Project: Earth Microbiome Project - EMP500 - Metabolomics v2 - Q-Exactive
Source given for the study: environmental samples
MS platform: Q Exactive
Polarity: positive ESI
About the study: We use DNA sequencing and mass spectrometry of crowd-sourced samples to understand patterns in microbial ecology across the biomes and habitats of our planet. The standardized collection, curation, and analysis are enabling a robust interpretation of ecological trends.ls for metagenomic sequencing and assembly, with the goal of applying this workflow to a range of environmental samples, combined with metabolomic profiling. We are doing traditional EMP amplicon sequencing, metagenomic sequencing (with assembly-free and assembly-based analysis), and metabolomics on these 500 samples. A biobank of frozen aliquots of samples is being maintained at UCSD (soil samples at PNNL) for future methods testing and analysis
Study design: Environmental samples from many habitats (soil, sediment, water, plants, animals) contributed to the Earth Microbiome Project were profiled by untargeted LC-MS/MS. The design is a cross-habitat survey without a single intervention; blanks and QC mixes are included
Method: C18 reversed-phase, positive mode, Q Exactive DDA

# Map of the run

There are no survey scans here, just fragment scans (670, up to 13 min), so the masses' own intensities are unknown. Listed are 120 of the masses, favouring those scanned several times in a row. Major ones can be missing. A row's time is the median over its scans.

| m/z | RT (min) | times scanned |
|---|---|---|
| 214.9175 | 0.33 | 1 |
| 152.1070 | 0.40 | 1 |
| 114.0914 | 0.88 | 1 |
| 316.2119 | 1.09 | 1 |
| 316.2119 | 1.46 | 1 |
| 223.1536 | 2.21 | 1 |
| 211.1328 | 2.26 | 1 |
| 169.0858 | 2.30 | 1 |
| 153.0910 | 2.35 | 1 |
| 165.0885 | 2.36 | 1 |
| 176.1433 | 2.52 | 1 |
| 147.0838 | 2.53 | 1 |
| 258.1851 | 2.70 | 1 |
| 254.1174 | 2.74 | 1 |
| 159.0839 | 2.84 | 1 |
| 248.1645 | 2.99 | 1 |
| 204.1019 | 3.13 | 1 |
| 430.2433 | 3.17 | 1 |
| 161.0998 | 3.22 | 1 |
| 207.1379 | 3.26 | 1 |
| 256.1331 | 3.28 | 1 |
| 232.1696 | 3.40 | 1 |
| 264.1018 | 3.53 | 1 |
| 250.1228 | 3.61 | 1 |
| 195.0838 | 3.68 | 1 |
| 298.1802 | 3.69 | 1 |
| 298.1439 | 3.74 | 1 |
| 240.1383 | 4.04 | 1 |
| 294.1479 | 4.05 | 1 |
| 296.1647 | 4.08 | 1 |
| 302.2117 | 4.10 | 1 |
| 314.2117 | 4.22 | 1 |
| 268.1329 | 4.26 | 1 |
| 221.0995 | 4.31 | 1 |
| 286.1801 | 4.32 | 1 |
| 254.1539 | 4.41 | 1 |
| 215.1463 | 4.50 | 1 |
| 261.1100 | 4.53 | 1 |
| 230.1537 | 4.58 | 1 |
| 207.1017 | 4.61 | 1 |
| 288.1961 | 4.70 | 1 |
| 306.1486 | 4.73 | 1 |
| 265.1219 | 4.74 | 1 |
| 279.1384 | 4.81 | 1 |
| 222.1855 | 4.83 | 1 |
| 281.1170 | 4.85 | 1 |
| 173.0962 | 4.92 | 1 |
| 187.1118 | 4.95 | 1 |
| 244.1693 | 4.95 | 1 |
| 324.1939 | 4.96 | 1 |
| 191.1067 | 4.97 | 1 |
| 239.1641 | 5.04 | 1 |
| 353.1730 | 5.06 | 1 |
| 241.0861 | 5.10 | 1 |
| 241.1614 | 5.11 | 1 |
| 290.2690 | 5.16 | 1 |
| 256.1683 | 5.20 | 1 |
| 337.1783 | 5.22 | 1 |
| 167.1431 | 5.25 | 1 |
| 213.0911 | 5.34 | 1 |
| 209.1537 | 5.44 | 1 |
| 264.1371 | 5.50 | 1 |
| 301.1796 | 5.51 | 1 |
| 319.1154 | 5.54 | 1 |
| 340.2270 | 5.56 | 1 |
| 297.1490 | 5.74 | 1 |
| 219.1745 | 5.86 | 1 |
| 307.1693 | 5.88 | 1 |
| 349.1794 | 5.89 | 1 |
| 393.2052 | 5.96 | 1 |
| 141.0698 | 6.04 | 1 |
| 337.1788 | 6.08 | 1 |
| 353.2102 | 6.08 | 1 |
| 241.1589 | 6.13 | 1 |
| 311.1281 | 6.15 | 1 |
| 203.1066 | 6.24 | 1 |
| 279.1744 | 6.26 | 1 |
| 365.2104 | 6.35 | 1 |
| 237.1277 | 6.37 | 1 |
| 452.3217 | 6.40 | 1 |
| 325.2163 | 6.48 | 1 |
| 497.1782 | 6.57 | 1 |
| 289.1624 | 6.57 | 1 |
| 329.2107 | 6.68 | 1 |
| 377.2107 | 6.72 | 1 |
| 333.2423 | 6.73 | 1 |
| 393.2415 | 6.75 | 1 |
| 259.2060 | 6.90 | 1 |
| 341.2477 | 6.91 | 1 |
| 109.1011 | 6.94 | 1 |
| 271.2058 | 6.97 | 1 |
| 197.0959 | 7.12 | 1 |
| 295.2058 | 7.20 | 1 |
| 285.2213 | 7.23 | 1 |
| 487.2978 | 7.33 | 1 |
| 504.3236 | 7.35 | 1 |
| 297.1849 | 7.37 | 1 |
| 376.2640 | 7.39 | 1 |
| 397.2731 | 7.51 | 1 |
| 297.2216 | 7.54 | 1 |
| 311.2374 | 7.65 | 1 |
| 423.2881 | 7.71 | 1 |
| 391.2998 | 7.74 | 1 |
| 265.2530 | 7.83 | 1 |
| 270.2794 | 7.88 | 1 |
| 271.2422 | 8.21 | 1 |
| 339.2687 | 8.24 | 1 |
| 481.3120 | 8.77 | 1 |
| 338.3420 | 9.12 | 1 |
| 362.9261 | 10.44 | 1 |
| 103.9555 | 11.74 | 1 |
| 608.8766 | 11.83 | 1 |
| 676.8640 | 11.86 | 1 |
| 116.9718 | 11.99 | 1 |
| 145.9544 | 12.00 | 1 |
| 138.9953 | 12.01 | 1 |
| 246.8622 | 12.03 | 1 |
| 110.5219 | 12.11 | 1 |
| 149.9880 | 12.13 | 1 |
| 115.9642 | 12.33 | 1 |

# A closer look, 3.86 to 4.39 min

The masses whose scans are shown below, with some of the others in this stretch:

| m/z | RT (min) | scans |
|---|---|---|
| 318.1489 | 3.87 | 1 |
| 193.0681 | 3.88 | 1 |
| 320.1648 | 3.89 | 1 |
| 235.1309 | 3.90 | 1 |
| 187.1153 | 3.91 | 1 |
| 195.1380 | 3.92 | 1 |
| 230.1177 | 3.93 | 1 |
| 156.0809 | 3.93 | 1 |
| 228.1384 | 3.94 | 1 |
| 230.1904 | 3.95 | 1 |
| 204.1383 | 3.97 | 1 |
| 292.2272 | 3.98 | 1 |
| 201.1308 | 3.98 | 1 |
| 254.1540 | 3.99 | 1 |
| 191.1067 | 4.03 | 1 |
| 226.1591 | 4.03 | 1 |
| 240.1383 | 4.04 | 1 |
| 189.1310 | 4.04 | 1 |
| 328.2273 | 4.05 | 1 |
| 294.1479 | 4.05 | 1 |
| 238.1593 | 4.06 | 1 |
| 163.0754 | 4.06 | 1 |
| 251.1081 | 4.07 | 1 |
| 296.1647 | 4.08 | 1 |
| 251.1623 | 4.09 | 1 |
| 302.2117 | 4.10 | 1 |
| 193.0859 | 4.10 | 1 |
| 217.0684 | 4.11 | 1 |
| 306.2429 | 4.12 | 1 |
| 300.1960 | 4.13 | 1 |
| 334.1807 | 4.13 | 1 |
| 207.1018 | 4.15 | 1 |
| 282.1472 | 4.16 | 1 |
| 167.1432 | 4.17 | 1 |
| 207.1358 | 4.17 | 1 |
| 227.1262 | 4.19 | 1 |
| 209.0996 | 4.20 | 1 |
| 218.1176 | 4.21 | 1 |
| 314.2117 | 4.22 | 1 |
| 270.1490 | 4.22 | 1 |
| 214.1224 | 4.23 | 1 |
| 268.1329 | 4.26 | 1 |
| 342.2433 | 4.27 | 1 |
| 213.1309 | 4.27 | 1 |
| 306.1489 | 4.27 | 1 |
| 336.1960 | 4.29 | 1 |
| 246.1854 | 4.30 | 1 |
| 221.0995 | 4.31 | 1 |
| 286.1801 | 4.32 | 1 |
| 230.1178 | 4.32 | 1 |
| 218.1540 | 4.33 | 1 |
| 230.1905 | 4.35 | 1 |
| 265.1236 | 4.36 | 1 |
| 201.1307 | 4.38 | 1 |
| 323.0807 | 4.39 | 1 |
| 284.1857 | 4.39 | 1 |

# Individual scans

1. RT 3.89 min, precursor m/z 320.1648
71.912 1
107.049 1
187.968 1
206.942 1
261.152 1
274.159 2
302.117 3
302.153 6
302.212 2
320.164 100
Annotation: Tentative composition C21H22NO2+.
Assigned peaks:
m/z 107.049 C7H7O+
m/z 261.152 C19H19N+•
m/z 274.159 C20H20N+ loss of CH2O2
m/z 302.153 C21H20NO+ loss of H2O
m/z 320.164 precursor

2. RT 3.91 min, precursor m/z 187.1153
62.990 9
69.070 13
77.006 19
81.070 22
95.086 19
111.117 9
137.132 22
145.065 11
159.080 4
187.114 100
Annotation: Ion formula C10H19OS+; adduct and structure open.
Assigned peaks:
m/z 62.990 CH3OS+
m/z 69.070 C5H9+
m/z 77.006 C2H5OS+
m/z 81.070 C6H9+
m/z 95.086 C7H11+ loss of C3H8OS
m/z 111.117 C8H15+ loss of C2H4OS
m/z 137.132 C10H17+ loss of H2OS
m/z 187.114 precursor

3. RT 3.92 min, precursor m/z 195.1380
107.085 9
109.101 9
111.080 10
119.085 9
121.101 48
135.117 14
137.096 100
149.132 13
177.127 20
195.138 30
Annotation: Ion formula C12H19O2+; adduct and structure open.
Assigned peaks:
m/z 107.085 C8H11+ loss of C4H8O2
m/z 109.101 C8H13+ loss of C4H6O2
m/z 111.080 C7H11O+ loss of C5H8O
m/z 119.085 C9H11+ loss of C3H8O2
m/z 121.101 C9H13+ loss of C3H6O2
m/z 135.117 C10H15+ loss of C2H4O2
m/z 137.096 C9H13O+ loss of C3H6O
m/z 149.132 C11H17+ loss of CH2O2
m/z 177.127 C12H17O+ loss of H2O
m/z 195.138 precursor

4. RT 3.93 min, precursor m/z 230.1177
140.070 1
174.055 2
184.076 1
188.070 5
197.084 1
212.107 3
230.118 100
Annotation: Likely formula C14H15NO2 ([M+H]+, ion C14H16NO2+).
Chance of each structure for C14H15NO2 [M+H]+:
2,3,3-trimethyl-2,5-dihydrofuro[3,2-c]quinolin-4-one, CC1Oc2c(c(O)nc3ccccc23)C1(C)C (42%)
2,3,3-trimethyl-2,9-dihydrofuro[2,3-b]quinolin-4-one, CC1Oc2nc3ccccc3c(O)c2C1(C)C (15%)
CC(C)Cc1cc(C(=O)O)c2ccccc2n1 (3%)
not listed (40%)
Assigned peaks:
m/z 140.070 C7H10NO2+ loss of C7H6
m/z 174.055 C10H8NO2+ loss of C4H8
m/z 184.076 C12H10NO+ loss of C2H6O
m/z 188.070 C11H10NO2+ loss of C3H6
m/z 197.084 C13H11NO+•
m/z 212.107 C14H14NO+ loss of H2O
m/z 230.118 precursor

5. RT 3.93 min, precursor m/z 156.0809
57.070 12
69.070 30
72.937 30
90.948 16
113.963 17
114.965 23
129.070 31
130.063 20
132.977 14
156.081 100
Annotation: Tentative composition C11H10N+.

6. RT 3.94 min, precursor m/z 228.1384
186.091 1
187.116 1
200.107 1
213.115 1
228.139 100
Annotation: Ion formula C15H18NO+; adduct and structure open.
Assigned peaks:
m/z 186.091 C12H12NO+ loss of C3H6
m/z 200.107 C13H14NO+ loss of C2H4
m/z 213.115 C14H15NO+•
m/z 228.139 precursor

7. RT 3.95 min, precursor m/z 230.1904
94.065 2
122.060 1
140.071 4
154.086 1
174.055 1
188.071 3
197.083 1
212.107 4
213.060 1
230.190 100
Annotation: Ion formula C16H24N+; adduct and structure open. This scan alone may not settle the call.

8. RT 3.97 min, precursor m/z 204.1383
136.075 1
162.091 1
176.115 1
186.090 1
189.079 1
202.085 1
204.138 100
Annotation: Tentative composition C13H18NO+.

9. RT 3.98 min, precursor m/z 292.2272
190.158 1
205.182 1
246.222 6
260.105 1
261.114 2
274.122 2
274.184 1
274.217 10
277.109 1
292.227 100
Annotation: Likely formula C18H29NO2 ([M+H]+, ion C18H30NO2+).
Assigned peaks:
m/z 205.182 C14H23N+•
m/z 246.222 C17H28N+ loss of CH2O2
m/z 274.217 C18H28NO+ loss of H2O
m/z 292.227 precursor

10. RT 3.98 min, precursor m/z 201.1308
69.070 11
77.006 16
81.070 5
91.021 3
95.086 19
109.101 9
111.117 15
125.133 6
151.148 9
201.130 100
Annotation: Ion formula C11H21OS+; adduct and structure open.
Assigned peaks:
m/z 69.070 C5H9+
m/z 77.006 C2H5OS+
m/z 81.070 C6H9+
m/z 91.021 C3H7OS+
m/z 95.086 C7H11+
m/z 109.101 C8H13+ loss of C3H8OS
m/z 111.117 C8H15+ loss of C3H6OS
m/z 125.133 C9H17+ loss of C2H4OS
m/z 151.148 C11H19+ loss of H2OS
m/z 201.130 precursor

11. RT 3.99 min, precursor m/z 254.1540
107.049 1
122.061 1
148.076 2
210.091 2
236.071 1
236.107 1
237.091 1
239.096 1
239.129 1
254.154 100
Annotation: Likely formula C17H19NO ([M+H]+, ion C17H20NO+).
Assigned peaks:
m/z 107.049 C7H7O+
m/z 122.061 C7H8NO+
m/z 148.076 C9H10NO+
m/z 210.091 C14H12NO+ loss of C3H8
m/z 254.154 precursor

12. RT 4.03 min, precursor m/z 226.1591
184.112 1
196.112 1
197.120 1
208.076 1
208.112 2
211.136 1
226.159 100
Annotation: Ion formula C16H20N+; adduct and structure open.
Assigned peaks:
m/z 184.112 C13H14N+ loss of C3H6
m/z 196.112 C14H14N+ loss of C2H6
m/z 197.120 C14H15N+•
m/z 211.136 C15H17N+•
m/z 226.159 precursor

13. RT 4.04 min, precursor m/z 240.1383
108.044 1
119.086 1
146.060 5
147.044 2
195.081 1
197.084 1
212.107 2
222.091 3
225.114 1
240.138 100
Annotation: Tentative composition C16H18NO+.
Assigned peaks:
m/z 108.044 C6H6NO+
m/z 119.086 C9H11+
m/z 146.060 C9H8NO+ loss of C7H10
m/z 195.081 C14H11O+ loss of C2H7N
m/z 197.084 C13H11NO+•
m/z 212.107 C14H14NO+ loss of C2H4
m/z 225.114 C15H15NO+•
m/z 240.138 precursor

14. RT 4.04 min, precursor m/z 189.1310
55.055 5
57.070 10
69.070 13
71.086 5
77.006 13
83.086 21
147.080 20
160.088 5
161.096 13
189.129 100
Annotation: By mass alone: 83.086 C6H11+, 71.086 C5H11+, 69.070 C5H9+, 57.070 C4H9+, 55.055 C4H7+.

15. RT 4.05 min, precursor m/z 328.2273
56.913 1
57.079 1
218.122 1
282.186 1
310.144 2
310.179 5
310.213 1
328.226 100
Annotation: Tentative composition C21H30NO2+.

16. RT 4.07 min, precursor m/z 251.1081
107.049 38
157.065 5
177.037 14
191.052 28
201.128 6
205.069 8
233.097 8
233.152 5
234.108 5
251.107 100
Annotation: Mass differences fit H2O to 233.097. By mass alone: 107.049 C7H7O+.

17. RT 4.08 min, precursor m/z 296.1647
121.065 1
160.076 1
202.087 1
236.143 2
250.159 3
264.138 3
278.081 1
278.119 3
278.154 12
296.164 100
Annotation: Ion formula C19H22NO2+; adduct and structure open.
Assigned peaks:
m/z 121.065 C8H9O+
m/z 160.076 C10H10NO+
m/z 202.087 C12H12NO2+ loss of C7H10
m/z 236.143 C17H18N+ loss of C2H4O2
m/z 250.159 C18H20N+ loss of CH2O2
m/z 264.138 C18H18NO+ loss of CH4O
m/z 278.154 C19H20NO+ loss of H2O
m/z 296.164 precursor

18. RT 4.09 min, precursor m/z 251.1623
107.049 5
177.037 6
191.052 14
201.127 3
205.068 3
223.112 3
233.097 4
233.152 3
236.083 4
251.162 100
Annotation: Mass differences fit H2O to 233.152.

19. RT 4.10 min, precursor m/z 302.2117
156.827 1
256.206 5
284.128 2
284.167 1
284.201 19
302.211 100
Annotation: Likely formula C19H27NO2 ([M+H]+, ion C19H28NO2+).
Assigned peaks:
m/z 256.206 C18H26N+ loss of CH2O2
m/z 284.201 C19H26NO+ loss of H2O
m/z 302.211 precursor

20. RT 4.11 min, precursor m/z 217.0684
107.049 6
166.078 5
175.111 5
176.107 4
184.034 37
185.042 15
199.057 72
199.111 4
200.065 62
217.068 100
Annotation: Likely formula C13H12OS ([M+H]+, ion C13H13OS+).
Assigned peaks:
m/z 107.049 C7H7O+
m/z 184.034 C12H8S+•
m/z 185.042 C12H9S+ loss of CH4O
m/z 199.057 C13H11S+ loss of H2O
m/z 200.065 C13H12S+•
m/z 217.068 precursor

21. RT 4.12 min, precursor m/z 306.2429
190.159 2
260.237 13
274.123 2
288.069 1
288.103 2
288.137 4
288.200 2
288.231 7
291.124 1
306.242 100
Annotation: Ion formula C19H32NO2+; adduct and structure open.
Assigned peaks:
m/z 190.159 C13H20N+
m/z 260.237 C18H30N+ loss of CH2O2
m/z 288.231 C19H30NO+ loss of H2O
m/z 306.242 precursor

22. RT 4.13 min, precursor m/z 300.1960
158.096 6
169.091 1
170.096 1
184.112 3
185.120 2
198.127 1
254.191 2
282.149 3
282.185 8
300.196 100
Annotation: Likely formula C19H25NO2 ([M+H]+, ion C19H26NO2+).
Chance of each structure:
CC12CCC3C(C=CC4=C(N)C(=O)CCC43C)C1CCC2=O as [M+H]+ (7%)
CC1=CN2CCc3cccc(c32)C1(C)CCCCCC(=O)O as [M+H]+ (5%)
CC1=[N+]2CCCc3cccc(c32)C1(C)CCCCCC(=O)O as [M]+ (5%)
not listed (83%)
Assigned peaks:
m/z 158.096 C11H12N+
m/z 170.096 C12H12N+
m/z 184.112 C13H14N+
m/z 185.120 C13H15N+•
m/z 198.127 C14H16N+
m/z 254.191 C18H24N+ loss of CH2O2
m/z 282.185 C19H24NO+ loss of H2O
m/z 300.196 precursor

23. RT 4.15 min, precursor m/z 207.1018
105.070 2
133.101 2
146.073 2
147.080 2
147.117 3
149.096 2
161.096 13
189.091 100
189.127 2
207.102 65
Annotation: Likely formula C12H14O3 ([M+H]+, ion C12H15O3+).
Assigned peaks:
m/z 161.096 C11H13O+ loss of CH2O2
m/z 189.091 C12H13O2+ loss of H2O
m/z 207.102 precursor

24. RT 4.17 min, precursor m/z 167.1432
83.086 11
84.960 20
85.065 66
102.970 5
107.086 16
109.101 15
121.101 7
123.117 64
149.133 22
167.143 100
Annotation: Ion formula C11H19O+; adduct and structure open.
Assigned peaks:
m/z 83.086 C6H11+ loss of C5H8O
m/z 85.065 C5H9O+ loss of C6H10
m/z 107.086 C8H11+ loss of C3H8O
m/z 109.101 C8H13+ loss of C3H6O
m/z 121.101 C9H13+ loss of C2H6O
m/z 123.117 C9H15+ loss of C2H4O
m/z 149.133 C11H17+ loss of H2O
m/z 167.143 precursor

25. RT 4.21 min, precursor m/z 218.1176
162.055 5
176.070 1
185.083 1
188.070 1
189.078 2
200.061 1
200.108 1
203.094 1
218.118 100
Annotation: Likely formula C13H15NO2 ([M+H]+, ion C13H16NO2+).
Assigned peaks:
m/z 162.055 C9H8NO2+ loss of C4H8
m/z 176.070 C10H10NO2+ loss of C3H6
m/z 185.083 C12H11NO+•
m/z 188.070 C11H10NO2+ loss of C2H6
m/z 189.078 C11H11NO2+•
m/z 200.108 C13H14NO+ loss of H2O
m/z 203.094 C12H13NO2+•
m/z 218.118 precursor

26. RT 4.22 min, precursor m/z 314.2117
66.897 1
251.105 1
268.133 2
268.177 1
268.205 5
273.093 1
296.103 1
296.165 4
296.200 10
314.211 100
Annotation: Ion formula C20H28NO2+; adduct and structure open.
Chance of each structure for C20H27NO2 [M+H]+:
Kobusine, C=C1C2CC3C4N5CC6(C)CCCC47C6C5CC3(C1O)C7C2O (26%)
C=C1CC23CC4(O)C5C6(C)CCCC57C(C2CC1C(O)C37)N4C6 (9%)
C=C1CC23CC4(O)C5C6(C)CCCC57C(C2C(O)C1CC37)N4C6 (7%)
not listed (58%)
Assigned peaks:
m/z 268.205 C19H26N+ loss of CH2O2
m/z 296.200 C20H26NO+ loss of H2O
m/z 314.211 precursor

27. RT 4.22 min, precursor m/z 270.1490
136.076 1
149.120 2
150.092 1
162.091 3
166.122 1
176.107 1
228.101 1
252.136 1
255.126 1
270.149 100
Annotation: Likely formula C17H19NO2 ([M+H]+, ion C17H20NO2+).
Assigned peaks:
m/z 136.076 C8H10NO+
m/z 149.120 C10H15N+•
m/z 150.092 C9H12NO+
m/z 162.091 C10H12NO+
m/z 166.122 C10H16NO+
m/z 176.107 C11H14NO+ loss of C6H6O
m/z 228.101 C14H14NO2+ loss of C3H6
m/z 255.126 C16H17NO2+•
m/z 270.149 precursor

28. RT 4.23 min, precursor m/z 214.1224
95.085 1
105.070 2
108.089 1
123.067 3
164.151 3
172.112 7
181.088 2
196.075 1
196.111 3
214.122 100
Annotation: Ion formula C14H16NO+; adduct and structure open.
Assigned peaks:
m/z 95.085 C7H11+
m/z 105.070 C8H9+
m/z 123.067 C7H9NO+•
m/z 172.112 C12H14N+ loss of C2H2O
m/z 181.088 C13H11N+•
m/z 214.122 precursor

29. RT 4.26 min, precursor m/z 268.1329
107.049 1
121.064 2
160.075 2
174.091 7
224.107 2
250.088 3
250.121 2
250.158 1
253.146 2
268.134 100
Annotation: Tentative composition C17H18NO2+.
Assigned peaks:
m/z 107.049 C7H7O+
m/z 121.064 C8H9O+
m/z 160.075 C10H10NO+
m/z 174.091 C11H12NO+ loss of C6H6O
m/z 224.107 C15H14NO+ loss of C2H4O
m/z 268.134 precursor

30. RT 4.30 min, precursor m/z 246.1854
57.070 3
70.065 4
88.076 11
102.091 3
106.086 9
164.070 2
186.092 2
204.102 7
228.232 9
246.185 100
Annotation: Tentative composition C16H24NO+. This scan alone may not settle the call.

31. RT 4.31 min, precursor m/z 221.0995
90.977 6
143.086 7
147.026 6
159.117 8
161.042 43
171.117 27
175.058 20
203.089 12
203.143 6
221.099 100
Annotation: Ion formula C13H17OS+; adduct and structure open.
Assigned peaks:
m/z 143.086 C11H11+ loss of C2H6OS
m/z 147.026 C9H7S+ loss of C4H10O
m/z 159.117 C12H15+ loss of CH2OS
m/z 161.042 C10H9S+ loss of C3H8O
m/z 171.117 C13H15+ loss of H2OS
m/z 175.058 C11H11S+ loss of C2H6O
m/z 203.089 C13H15S+ loss of H2O
m/z 221.099 precursor

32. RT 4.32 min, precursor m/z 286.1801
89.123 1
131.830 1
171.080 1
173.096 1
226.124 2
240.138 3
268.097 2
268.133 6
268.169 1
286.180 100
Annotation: Tentative composition C18H24NO2+.

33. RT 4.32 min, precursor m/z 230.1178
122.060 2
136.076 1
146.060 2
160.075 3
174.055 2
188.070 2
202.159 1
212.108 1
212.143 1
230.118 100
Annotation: Ion formula C14H16NO2+; adduct and structure open.
Assigned peaks:
m/z 122.060 C7H8NO+
m/z 136.076 C8H10NO+ loss of C6H6O
m/z 146.060 C9H8NO+ loss of C5H8O
m/z 160.075 C10H10NO+ loss of C4H6O
m/z 174.055 C10H8NO2+ loss of C4H8
m/z 188.070 C11H10NO2+ loss of C3H6
m/z 212.108 C14H14NO+ loss of H2O
m/z 230.118 precursor

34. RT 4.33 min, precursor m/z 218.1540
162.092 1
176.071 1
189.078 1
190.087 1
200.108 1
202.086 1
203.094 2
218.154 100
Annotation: Tentative composition C14H20NO+. This ion alone may not settle the call.

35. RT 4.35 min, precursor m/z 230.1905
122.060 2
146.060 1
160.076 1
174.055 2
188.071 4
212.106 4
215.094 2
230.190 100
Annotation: Ion formula C16H24N+; adduct and structure open. This ion alone may not settle the call.

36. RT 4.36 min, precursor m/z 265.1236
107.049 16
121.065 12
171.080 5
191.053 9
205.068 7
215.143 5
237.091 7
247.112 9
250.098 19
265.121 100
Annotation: Mass differences fit H2O to 247.112, C2H4 to 237.091. By mass alone: 121.065 C8H9O+, 107.049 C7H7O+.

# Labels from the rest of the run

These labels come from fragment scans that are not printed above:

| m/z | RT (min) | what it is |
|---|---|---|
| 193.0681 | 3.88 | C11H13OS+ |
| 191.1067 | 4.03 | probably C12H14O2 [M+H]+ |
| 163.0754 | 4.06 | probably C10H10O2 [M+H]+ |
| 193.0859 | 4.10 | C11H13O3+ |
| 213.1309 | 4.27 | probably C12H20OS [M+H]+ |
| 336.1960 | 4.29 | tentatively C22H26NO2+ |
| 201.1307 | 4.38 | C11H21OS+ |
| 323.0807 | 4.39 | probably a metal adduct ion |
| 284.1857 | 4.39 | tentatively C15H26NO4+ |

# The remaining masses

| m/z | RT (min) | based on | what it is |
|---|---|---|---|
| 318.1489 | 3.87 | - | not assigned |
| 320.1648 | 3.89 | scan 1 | tentatively C21H22NO2+ |
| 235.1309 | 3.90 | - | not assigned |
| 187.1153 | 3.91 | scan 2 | C10H19OS+ |
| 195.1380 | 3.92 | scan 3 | C12H19O2+ |
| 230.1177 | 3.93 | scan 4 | probably C14H15NO2 [M+H]+ |
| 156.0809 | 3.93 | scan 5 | tentatively C11H10N+ |
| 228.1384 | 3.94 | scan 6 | C15H18NO+ |
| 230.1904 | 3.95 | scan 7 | probably C16H24N+ |
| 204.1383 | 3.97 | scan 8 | tentatively C13H18NO+ |
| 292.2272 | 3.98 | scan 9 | probably C18H29NO2 [M+H]+ |
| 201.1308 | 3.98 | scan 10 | C11H21OS+ |
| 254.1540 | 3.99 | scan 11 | probably C17H19NO [M+H]+ |
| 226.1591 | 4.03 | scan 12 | C16H20N+ |
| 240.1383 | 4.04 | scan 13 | tentatively C16H18NO+ |
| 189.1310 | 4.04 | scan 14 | not assigned |
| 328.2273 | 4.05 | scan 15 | tentatively C21H30NO2+ |
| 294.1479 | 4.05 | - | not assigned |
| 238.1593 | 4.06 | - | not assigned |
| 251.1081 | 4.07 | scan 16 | not assigned |
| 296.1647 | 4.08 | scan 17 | C19H22NO2+ |
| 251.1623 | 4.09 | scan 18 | not assigned |
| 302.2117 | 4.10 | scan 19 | probably C19H27NO2 [M+H]+ |
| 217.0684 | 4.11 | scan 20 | probably C13H12OS [M+H]+ |
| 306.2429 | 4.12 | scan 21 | C19H32NO2+ |
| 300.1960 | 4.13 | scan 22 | probably C19H25NO2 [M+H]+ |
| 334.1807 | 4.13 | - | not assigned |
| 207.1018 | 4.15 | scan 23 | probably C12H14O3 [M+H]+ |
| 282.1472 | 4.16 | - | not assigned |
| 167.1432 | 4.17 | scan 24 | C11H19O+ |
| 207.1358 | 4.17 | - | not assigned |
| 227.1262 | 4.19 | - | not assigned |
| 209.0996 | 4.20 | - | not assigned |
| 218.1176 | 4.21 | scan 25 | probably C13H15NO2 [M+H]+ |
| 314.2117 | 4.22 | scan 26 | C20H28NO2+ |
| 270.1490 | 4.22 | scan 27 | probably C17H19NO2 [M+H]+ |
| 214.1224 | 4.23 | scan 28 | C14H16NO+ |
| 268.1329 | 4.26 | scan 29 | tentatively C17H18NO2+ |
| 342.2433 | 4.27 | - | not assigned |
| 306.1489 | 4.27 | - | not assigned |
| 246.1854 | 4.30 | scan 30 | tentatively C16H24NO+ |
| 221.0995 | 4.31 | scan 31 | C13H17OS+ |
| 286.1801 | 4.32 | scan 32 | tentatively C18H24NO2+ |
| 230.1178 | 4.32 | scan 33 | C14H16NO2+ |
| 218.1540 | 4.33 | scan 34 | tentatively C14H20NO+ |
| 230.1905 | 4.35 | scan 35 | probably C16H24N+ |
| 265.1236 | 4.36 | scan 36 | not assigned |